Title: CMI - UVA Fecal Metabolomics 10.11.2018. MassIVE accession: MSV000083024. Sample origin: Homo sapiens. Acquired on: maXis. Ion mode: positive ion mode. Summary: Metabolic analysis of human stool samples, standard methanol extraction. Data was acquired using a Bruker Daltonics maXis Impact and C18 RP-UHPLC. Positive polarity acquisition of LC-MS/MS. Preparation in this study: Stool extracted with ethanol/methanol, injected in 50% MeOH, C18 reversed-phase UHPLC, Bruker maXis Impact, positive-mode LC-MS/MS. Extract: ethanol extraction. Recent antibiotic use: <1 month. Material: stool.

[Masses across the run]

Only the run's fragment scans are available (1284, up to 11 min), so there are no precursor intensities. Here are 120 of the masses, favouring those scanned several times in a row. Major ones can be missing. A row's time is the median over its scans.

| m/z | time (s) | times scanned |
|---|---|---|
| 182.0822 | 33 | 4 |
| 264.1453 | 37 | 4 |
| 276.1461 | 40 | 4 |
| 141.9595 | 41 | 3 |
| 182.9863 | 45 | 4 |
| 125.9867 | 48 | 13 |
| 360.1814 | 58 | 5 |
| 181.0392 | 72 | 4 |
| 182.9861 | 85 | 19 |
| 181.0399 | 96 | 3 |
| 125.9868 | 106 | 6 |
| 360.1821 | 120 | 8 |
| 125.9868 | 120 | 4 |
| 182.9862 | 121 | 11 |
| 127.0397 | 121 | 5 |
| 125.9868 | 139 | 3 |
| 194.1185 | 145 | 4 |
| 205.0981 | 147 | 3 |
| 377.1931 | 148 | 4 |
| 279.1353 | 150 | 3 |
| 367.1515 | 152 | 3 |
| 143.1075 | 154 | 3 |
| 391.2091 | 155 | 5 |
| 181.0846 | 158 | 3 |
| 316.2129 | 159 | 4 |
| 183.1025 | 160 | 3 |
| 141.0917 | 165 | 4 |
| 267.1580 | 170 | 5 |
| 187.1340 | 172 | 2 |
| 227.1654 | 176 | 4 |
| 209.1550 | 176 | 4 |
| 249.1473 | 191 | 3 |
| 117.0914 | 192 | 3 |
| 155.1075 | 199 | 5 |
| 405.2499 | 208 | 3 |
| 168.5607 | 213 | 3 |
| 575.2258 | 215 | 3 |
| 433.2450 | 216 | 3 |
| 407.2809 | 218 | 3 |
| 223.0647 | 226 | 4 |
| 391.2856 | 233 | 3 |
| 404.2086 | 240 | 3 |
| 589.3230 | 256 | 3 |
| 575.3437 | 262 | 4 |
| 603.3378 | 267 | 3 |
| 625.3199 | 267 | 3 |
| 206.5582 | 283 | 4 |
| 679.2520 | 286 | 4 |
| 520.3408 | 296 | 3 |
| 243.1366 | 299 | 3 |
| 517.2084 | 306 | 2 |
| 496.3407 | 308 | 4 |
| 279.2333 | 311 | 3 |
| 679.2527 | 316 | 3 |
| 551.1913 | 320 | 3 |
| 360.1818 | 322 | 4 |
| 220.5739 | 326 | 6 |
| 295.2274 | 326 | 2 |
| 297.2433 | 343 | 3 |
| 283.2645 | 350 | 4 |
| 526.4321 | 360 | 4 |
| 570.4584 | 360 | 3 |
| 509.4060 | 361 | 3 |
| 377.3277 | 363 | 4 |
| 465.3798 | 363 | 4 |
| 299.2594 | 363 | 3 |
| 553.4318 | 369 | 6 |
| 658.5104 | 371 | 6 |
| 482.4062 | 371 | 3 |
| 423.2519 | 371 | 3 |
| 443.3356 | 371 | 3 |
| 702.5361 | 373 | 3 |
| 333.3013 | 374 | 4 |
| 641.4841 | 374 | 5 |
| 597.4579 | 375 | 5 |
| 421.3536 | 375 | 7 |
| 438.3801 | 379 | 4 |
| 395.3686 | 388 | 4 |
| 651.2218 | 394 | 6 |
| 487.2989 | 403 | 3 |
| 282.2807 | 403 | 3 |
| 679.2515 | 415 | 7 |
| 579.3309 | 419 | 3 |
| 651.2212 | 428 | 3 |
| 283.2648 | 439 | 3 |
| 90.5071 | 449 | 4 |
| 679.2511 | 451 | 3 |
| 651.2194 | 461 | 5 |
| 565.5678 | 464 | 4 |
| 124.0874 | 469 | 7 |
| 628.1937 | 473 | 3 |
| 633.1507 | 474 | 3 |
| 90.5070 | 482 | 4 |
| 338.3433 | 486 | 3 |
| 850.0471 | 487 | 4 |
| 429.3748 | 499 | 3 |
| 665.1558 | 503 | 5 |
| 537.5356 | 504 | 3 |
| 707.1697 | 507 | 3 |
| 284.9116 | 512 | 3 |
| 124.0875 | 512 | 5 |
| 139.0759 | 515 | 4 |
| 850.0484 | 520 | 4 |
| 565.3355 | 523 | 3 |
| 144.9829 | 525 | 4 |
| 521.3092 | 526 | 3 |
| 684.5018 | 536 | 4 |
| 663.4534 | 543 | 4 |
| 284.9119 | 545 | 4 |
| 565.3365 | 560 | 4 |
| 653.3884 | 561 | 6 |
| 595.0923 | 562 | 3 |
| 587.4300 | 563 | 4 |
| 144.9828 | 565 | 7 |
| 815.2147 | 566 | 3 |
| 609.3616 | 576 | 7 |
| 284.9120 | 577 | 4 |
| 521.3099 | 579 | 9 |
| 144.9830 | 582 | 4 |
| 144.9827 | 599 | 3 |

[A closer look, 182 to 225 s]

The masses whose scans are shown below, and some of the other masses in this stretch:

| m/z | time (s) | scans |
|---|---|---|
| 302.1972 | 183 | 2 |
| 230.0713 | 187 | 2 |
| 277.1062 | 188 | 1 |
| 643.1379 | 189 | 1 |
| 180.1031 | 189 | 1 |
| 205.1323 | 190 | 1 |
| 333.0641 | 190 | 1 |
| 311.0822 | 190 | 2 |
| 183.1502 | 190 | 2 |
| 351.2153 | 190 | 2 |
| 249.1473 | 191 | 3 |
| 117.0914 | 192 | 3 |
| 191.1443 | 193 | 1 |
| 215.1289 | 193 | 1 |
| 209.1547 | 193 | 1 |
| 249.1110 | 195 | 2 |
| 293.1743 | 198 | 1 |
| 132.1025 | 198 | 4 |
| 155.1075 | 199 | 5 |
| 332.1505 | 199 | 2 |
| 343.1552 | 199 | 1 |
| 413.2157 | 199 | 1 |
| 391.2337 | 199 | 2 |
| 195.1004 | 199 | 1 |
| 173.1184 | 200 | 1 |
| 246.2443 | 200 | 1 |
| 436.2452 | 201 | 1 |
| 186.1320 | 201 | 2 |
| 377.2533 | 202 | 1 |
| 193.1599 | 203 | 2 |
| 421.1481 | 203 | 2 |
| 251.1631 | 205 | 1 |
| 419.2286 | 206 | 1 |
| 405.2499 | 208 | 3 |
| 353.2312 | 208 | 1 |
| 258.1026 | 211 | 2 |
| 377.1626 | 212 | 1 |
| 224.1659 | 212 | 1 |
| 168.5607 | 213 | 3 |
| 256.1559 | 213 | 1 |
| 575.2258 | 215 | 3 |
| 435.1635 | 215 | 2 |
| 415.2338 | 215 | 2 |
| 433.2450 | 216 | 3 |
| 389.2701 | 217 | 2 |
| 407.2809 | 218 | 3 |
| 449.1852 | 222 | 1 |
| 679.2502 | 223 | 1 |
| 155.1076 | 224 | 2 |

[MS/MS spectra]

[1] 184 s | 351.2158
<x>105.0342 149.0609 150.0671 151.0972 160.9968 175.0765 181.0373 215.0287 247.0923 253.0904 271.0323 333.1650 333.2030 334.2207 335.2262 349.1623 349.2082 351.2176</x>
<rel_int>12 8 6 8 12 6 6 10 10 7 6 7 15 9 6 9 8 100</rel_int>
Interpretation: Best ion formula, uncertain: C18H32NaO5+. Another ion of the same compound would help confirm this.

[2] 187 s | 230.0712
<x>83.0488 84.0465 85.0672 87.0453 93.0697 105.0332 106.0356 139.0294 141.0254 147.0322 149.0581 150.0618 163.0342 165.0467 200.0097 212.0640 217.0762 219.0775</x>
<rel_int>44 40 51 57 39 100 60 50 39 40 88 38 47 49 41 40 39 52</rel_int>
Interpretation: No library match. Formula: undetermined. By mass alone: 87.0453 C4H7O2+.

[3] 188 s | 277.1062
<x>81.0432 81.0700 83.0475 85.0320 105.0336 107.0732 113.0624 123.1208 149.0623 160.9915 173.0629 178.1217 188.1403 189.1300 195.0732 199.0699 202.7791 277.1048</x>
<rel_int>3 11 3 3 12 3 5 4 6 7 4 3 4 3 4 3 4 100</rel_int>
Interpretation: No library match. Formula: undetermined. By mass alone: 81.0700 C6H9+.

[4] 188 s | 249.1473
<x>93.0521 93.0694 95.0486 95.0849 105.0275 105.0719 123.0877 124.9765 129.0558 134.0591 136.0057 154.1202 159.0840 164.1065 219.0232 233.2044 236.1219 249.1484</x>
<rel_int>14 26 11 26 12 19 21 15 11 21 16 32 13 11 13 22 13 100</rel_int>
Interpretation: Best ion formula, uncertain: C15H21O3+. This spectrum alone may not be enough to confirm it. Some main peaks are unassigned, so the spectrum may be mixed.

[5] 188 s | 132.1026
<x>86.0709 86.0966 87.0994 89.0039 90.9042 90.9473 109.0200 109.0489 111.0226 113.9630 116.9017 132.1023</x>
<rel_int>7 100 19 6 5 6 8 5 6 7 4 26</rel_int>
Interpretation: Tentatively Leucine, CC(C)CC(N)C(=O)O or a related isomer (C6H13NO2, [M+H]+). Likely class: Carboxylic acids and derivatives. A better scan would help confirm this.
Fragment ions: m/z 132.1023 C6H14NO2+ precursor; m/z 86.0966 C5H12N+ loss of CH2O2

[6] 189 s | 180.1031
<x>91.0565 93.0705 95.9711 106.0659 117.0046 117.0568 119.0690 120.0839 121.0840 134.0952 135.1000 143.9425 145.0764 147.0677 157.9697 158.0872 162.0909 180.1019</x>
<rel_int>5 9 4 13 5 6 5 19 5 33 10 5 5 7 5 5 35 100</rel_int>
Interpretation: Likely formula C10H13NO2 ([M+H]+, ion C10H14NO2+).

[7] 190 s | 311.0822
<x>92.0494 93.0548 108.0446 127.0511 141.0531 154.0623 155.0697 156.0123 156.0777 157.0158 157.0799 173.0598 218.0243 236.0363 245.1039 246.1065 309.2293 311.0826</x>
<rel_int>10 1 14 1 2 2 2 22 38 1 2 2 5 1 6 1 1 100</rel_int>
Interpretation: Sulfadimethoxine, C12H14N4O4S, [M+H]+, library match (level 2). SMILES COc1cc(NS(=O)(=O)c2ccc(N)cc2)nc(OC)n1 The spectrum does not separate it from Sulfadoxine (COc1ncnc(NS(=O)(=O)c2ccc(N)cc2)c1OC). Class: Benzene and substituted derivatives.
Fragment ions: m/z 311.0826 C12H15N4O4S+ precursor; m/z 245.1039 C12H13N4O2+ loss of H2O2S; m/z 218.0243 C6H8N3O4S+ loss of C6H7N; m/z 156.0777 C6H10N3O2+ loss of C6H5NO2S; m/z 156.0123 C6H6NO2S+ loss of C6H9N3O2; m/z 154.0623 C6H8N3O2+ loss of C6H7NO2S; m/z 127.0511 C5H7N2O2+ loss of C7H8N2O2S; m/z 108.0446 C6H6NO+; m/z 92.0494 C6H6N+

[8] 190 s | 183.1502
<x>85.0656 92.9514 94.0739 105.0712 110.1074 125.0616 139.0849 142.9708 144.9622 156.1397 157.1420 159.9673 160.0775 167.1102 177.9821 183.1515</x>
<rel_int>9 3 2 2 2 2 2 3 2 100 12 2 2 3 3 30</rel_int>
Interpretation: Likely formula C10H18N2O ([M+H]+, ion C10H19N2O+). A better scan would help confirm this.
Fragment ions: m/z 183.1515 C10H19N2O+ precursor; m/z 156.1397 C9H18NO+ loss of HCN; m/z 85.0656 C5H9O+ loss of C5H10N2

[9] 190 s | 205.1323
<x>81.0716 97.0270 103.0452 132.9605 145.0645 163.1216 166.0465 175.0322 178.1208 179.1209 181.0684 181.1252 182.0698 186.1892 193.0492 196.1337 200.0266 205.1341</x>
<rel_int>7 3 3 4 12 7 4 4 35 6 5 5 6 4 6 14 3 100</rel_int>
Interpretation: Appears at about the same time as scan 8, and together they fit one molecule, C10H18N2O, as [M+H]+ there and [M+Na]+ here. From this scan alone: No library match. Formula: undetermined. Losses from the precursor: HCN to 178.1208, C2H2O to 163.1216.

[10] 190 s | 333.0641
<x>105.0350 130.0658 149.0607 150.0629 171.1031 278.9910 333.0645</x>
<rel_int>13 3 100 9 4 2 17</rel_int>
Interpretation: Appears at about the same time as scan 7, and together they fit one molecule, C12H14N4O4S, as [M+H]+ there and [M+Na]+ here. Tentatively Sulfadimethoxine, COc1cc(NS(=O)(=O)c2ccc(N)cc2)nc(OC)n1 (C12H14N4O4S, [M+Na]+). Another ion of the same compound would help confirm this.
Fragment ions: m/z 333.0645 C12H14N4NaO4S+ precursor; m/z 149.0607 C9H9O2+ loss of C3H5N4NaO2S; m/z 105.0350 C7H5O+

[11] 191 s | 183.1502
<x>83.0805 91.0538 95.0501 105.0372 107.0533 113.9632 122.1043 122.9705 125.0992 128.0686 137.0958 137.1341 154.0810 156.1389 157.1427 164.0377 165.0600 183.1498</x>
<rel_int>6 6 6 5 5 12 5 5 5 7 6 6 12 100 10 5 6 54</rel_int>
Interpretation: Likely formula C10H18N2O ([M+H]+, ion C10H19N2O+). A better scan would help confirm this.
Fragment ions: m/z 183.1498 C10H19N2O+ precursor; m/z 156.1389 C9H18NO+ loss of HCN; m/z 137.0958 C9H13O+ loss of CH6N2; m/z 95.0501 C6H7O+ loss of C4H12N2; m/z 91.0538 C7H7+

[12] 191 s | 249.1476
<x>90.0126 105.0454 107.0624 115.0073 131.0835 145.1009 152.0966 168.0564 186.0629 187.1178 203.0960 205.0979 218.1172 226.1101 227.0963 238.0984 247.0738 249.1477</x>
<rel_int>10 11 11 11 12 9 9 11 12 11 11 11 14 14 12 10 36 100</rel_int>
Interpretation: Best ion formula, uncertain: C15H21O3+. This spectrum alone may not be enough to confirm it. Some main peaks are unassigned, so the spectrum may be mixed.

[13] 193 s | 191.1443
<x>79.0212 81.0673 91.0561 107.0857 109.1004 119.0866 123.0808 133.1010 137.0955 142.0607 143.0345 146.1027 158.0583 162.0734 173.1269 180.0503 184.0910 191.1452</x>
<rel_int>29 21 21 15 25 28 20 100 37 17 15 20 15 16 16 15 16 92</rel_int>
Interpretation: Best ion formula, uncertain: C13H19O+. Some main peaks are unassigned, so the spectrum may be mixed.

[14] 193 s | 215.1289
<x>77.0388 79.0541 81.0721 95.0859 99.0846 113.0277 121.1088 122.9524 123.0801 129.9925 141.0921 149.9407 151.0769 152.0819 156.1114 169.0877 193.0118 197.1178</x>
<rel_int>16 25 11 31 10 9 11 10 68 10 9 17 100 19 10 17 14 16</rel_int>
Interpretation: Likely formula C11H18O4 ([M+H]+, ion C11H19O4+).
Fragment ions: m/z 197.1178 C11H17O3+ loss of H2O; m/z 169.0877 C9H13O3+ loss of C2H6O; m/z 151.0769 C9H11O2+; m/z 141.0921 C8H13O2+ loss of C3H6O2; m/z 123.0801 C8H11O+ loss of C3H8O3; m/z 95.0859 C7H11+ loss of C4H8O4; m/z 79.0541 C6H7+ loss of C5H12O4; m/z 77.0388 C6H5+

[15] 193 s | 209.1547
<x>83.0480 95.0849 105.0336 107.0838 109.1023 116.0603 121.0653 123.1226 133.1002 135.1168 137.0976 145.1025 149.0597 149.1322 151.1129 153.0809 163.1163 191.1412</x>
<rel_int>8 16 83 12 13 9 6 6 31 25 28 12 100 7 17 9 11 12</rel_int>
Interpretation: Likely formula C13H20O2 ([M+H]+, ion C13H21O2+). A better scan would help confirm this.
Fragment ions: m/z 151.1129 C10H15O+ loss of C3H6O; m/z 149.1322 C11H17+ loss of C2H4O2; m/z 145.1025 C11H13+; m/z 137.0976 C9H13O+ loss of C4H8O; m/z 135.1168 C10H15+ loss of C3H6O2; m/z 121.0653 C8H9O+ loss of C5H12O; m/z 109.1023 C8H13+ loss of C5H8O2; m/z 105.0336 C7H5O+; m/z 95.0849 C7H11+ loss of C6H10O2

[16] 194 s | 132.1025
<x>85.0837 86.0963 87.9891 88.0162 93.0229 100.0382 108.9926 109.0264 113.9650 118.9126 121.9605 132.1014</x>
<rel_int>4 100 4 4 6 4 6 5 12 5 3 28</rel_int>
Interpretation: Likely formula C6H13NO2 ([M+H]+, ion C6H14NO2+). Likely class: Carboxylic acids and derivatives. A better scan would help confirm this.
Chance of each structure for C6H13NO2 [M+H]+: Leucine, CC(C)CC(N)C(=O)O, p=19%; Isoleucine, CCC(C)C(N)C(=O)O, p=4%; not listed, p=77%
Fragment ions: m/z 132.1014 C6H14NO2+ precursor; m/z 86.0963 C5H12N+ loss of CH2O2

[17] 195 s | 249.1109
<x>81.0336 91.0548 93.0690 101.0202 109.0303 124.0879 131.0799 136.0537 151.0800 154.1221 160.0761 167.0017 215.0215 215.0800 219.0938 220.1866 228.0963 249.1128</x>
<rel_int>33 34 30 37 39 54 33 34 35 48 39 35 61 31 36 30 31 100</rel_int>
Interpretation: Best ion formula, uncertain: C12H18NaO4+. A better scan would help confirm this. Some main peaks are unassigned, so the spectrum may be mixed.

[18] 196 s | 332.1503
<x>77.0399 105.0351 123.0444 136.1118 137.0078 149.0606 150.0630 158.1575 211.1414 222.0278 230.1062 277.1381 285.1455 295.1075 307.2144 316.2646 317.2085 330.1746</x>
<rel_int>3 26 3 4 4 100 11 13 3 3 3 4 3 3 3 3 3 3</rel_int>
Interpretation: Ion formula C18H22NO5+; adduct and structure open. A better scan would help confirm this.
Fragment ions: m/z 149.0606 C9H9O2+ loss of C9H13NO3; m/z 136.1118 C9H14N+ loss of C9H8O5; m/z 105.0351 C7H5O+

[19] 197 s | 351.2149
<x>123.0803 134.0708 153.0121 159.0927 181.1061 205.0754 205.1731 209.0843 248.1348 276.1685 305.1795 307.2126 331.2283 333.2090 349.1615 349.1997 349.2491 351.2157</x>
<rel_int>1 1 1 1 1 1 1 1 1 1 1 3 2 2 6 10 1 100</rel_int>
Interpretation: Best ion formula, uncertain: C18H32NaO5+. A better scan would help confirm this.

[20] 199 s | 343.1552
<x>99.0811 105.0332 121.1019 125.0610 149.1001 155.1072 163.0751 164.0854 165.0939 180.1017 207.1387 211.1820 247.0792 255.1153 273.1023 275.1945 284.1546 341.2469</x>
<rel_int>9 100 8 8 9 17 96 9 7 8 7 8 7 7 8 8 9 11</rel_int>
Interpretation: Likely Di(propylene glycol) dibenzoate, CC(COCC(C)OC(=O)c1ccccc1)OC(=O)c1ccccc1 or a close isomer (C20H22O5, [M+H]+). Likely class: Benzene and substituted derivatives.
Chance of each structure for C20H22O5 [M+H]+: Di(propylene glycol) dibenzoate, CC(COCC(C)OC(=O)c1ccccc1)OC(=O)c1ccccc1, p=43%; 2-(2-benzoyloxypropoxy)propyl benzoate, CC(COC(=O)c1ccccc1)OCC(C)OC(=O)c1ccccc1, p=10%; 3-(3-benzoyloxypropoxy)propyl benzoate, O=C(OCCCOCCCOC(=O)c1ccccc1)c1ccccc1, p=10%; 3-(2-benzoyloxypropoxy)propyl benzoate, CC(COCCCOC(=O)c1ccccc1)OC(=O)c1ccccc1, p=3%; not listed, p=34%
Fragment ions: m/z 207.1387 C13H19O2+ loss of C7H4O3; m/z 163.0751 C10H11O2+ loss of C10H12O3; m/z 155.1072 C9H15O2+ loss of C11H8O3; m/z 125.0610 C7H9O2+; m/z 121.1019 C9H13+; m/z 105.0332 C7H5O+; m/z 99.0811 C6H11O+

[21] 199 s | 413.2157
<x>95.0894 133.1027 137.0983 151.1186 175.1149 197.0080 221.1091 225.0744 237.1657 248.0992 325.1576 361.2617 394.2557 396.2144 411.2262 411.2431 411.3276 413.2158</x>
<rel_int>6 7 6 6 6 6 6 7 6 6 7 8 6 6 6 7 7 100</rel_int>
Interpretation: Ion formula C19H34NaO8+; adduct and structure open. Another ion of the same compound would help confirm this.

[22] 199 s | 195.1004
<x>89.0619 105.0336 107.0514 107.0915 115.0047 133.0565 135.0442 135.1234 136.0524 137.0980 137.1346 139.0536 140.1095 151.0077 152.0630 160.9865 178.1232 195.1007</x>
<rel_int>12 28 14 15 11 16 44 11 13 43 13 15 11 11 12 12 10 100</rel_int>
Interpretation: Best ion formula, uncertain: C9H16NaO3+. A better scan would help confirm this. Some main peaks are unassigned, so the spectrum may be mixed.

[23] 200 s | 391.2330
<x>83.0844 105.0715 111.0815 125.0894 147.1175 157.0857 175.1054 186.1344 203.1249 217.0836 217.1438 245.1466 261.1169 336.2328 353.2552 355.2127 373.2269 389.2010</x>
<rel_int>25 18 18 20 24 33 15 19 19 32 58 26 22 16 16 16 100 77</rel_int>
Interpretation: Best ion formula, uncertain: C19H35O8+. A better scan would help confirm this.

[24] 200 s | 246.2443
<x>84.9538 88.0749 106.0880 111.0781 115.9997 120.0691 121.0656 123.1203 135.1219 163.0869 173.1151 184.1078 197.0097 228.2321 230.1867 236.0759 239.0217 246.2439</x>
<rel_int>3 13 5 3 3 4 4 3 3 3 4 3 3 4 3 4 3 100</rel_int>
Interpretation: Best ion formula, uncertain: C14H32NO2+.

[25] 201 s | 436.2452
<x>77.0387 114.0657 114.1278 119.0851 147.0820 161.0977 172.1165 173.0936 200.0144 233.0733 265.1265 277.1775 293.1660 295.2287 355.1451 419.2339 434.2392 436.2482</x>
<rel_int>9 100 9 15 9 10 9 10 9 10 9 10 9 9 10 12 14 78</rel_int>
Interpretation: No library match. Formula: undetermined. By mass alone: 114.1278 C7H16N+, 114.0657 C4H8N3O+, 77.0387 C6H5+.

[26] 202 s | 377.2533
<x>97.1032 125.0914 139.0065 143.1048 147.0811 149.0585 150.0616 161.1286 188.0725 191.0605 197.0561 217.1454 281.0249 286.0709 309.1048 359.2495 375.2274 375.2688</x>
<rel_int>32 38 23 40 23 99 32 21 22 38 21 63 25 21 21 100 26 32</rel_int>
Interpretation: Best ion formula, uncertain: C19H37O7+. A better scan would help confirm this. Some main peaks are unassigned, so the spectrum may be mixed.

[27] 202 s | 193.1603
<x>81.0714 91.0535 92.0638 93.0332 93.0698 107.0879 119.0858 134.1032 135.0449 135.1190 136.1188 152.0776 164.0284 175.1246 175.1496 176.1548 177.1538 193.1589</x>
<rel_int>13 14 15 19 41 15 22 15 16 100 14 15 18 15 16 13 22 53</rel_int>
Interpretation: Best ion formula, uncertain: C13H21O+. Some main peaks are unassigned, so the spectrum may be mixed.

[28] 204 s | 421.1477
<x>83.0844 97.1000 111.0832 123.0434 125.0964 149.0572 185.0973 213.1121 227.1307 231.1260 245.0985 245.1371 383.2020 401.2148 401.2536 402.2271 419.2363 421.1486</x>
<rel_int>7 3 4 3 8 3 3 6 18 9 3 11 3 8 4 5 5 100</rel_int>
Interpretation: Ion formula C19H26NaO9+; adduct and structure open. Another ion of the same compound would help confirm this.

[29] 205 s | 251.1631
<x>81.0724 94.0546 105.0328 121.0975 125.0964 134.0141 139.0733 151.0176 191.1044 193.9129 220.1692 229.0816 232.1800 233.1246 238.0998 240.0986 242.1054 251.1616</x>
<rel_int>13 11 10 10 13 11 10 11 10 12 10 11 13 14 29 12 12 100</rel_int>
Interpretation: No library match. Formula: undetermined.

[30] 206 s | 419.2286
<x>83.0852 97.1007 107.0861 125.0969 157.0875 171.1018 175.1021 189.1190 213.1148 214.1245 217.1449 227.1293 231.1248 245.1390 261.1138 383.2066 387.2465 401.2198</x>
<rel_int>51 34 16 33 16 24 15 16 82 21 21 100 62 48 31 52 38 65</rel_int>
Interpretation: Best ion formula, uncertain: C20H35O9+.
Fragment ions: m/z 401.2198 C20H33O8+ loss of H2O; m/z 383.2066 C20H31O7+ loss of 2 H2O; m/z 245.1390 C12H21O5+ loss of C8H14O4; m/z 231.1248 C11H19O5+ loss of C9H16O4; m/z 227.1293 C12H19O4+ loss of C8H16O5; m/z 217.1449 C11H21O4+; m/z 171.1018 C9H15O3+; m/z 157.0875 C8H13O3+; m/z 125.0969 C8H13O+; m/z 107.0861 C8H11+; m/z 97.1007 C7H13+; m/z 83.0852 C6H11+

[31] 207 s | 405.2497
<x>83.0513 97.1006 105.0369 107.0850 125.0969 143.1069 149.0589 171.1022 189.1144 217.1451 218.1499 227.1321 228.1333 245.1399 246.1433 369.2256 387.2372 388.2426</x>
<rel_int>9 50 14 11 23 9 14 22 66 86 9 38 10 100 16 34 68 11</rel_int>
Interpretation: Best ion formula, uncertain: C20H37O8+.
Fragment ions: m/z 387.2372 C20H35O7+ loss of H2O; m/z 369.2256 C20H33O6+ loss of 2 H2O; m/z 245.1399 C12H21O5+ loss of C8H16O3; m/z 217.1451 C11H21O4+ loss of C9H16O4; m/z 171.1022 C9H15O3+; m/z 143.1069 C8H15O2+; m/z 125.0969 C8H13O+; m/z 107.0850 C8H11+; m/z 97.1006 C7H13+

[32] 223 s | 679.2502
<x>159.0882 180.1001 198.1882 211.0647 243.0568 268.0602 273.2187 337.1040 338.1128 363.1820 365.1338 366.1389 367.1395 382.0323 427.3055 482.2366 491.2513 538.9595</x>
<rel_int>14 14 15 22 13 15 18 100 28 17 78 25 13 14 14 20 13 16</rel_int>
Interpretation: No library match. Formula: undetermined.

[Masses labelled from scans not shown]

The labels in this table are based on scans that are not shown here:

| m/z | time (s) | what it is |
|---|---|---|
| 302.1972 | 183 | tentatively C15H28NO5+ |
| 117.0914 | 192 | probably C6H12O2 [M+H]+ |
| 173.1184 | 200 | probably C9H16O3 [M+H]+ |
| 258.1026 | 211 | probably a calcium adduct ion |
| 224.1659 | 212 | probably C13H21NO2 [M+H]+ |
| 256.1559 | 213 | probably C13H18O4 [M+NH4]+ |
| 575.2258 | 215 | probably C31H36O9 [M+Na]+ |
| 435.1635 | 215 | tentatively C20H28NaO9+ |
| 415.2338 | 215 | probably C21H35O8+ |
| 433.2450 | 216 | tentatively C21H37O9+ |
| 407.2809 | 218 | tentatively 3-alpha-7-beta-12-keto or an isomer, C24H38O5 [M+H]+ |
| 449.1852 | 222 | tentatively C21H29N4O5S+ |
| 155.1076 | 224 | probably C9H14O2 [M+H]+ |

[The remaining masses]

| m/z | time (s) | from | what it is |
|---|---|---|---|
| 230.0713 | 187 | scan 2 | no label |
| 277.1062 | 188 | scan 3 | no label |
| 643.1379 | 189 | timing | probably [2M+Na]+ of the molecule that gives 311.0822 (putatively Sulfadimethoxine or an isomer), often an added standard |
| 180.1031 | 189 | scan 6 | probably C10H13NO2 [M+H]+ |
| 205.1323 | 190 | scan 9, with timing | probably [M+Na]+ of the molecule that gives 183.1502 (C10H18N2O) |
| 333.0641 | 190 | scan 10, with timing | probably [M+Na]+ of the molecule that gives 311.0822 (putatively Sulfadimethoxine or an isomer), often an added standard |
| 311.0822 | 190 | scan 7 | putatively Sulfadimethoxine or an isomer, C12H14N4O4S [M+H]+, often an added standard |
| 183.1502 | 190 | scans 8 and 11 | probably C10H18N2O [M+H]+ |
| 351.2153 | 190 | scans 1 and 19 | tentatively C18H32NaO5+ |
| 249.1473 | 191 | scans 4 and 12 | tentatively C15H21O3+ (the spectrum may be mixed) |
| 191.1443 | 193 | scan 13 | tentatively C13H19O+ (the spectrum may be mixed) |
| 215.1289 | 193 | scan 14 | probably C11H18O4 [M+H]+ |
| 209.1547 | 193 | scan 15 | probably C13H20O2 [M+H]+ |
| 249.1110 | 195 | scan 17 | tentatively C12H18NaO4+ (the spectrum may be mixed) |
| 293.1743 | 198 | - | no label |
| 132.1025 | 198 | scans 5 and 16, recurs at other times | tentatively Leucine or an isomer, C6H13NO2 [M+H]+ (perhaps background, or a peak's tail) |
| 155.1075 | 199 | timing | probably [M+H-H2O]+ of the molecule that gives 173.1184 (C9H16O3) |
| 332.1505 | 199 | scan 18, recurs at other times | probably C18H22NO5+ (perhaps background, or a peak's tail) |
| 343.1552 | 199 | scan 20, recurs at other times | likely Di(propylene glycol) dibenzoate or an isomer, C20H22O5 [M+H]+, usually a lab contaminant (perhaps background, or a peak's tail) |
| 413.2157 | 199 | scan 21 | probably C19H34NaO8+ |
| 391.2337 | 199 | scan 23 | tentatively C19H35O8+ |
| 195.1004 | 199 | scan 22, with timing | probably [M+Na]+ of the molecule that gives 173.1184 (C9H16O3) |
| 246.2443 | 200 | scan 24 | tentatively C14H32NO2+ |
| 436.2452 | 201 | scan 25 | no label |
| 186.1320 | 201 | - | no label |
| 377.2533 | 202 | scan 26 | tentatively C19H37O7+ (the spectrum may be mixed) |
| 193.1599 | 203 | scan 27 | tentatively C13H21O+ (the spectrum may be mixed) |
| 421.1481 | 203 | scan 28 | probably C19H26NaO9+ |
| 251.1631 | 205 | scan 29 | no label |
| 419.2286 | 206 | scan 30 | tentatively C20H35O9+ |
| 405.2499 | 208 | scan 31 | tentatively C20H37O8+ |
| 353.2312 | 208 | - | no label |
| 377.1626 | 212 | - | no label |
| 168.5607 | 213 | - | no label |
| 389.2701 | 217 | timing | probably [M+H-H2O]+ of the molecule that gives 407.2809 (tentatively 3-alpha-7-beta-12-keto or an isomer) |
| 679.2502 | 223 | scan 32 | no label |

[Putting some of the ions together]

- At 190 s, 3 masses probably come from one molecule, putatively Sulfadimethoxine or an isomer (C12H14N4O4S), often an added standard: 311.0822 [M+H]+, 333.0641 [M+Na]+ and 643.1379 [2M+Na]+.
- At 190 s, 2 masses probably come from one molecule, C10H18N2O: 183.1502 [M+H]+ and 205.1323 [M+Na]+.
- At 200 s, 3 masses probably come from one molecule, C9H16O3: 173.1184 [M+H]+, 195.1004 [M+Na]+ and 155.1075 [M+H-H2O]+.
- At 218 s, 2 masses probably come from one molecule, tentatively 3-alpha-7-beta-12-keto or an isomer (C24H38O5): 407.2809 [M+H]+ and 389.2701 [M+H-H2O]+.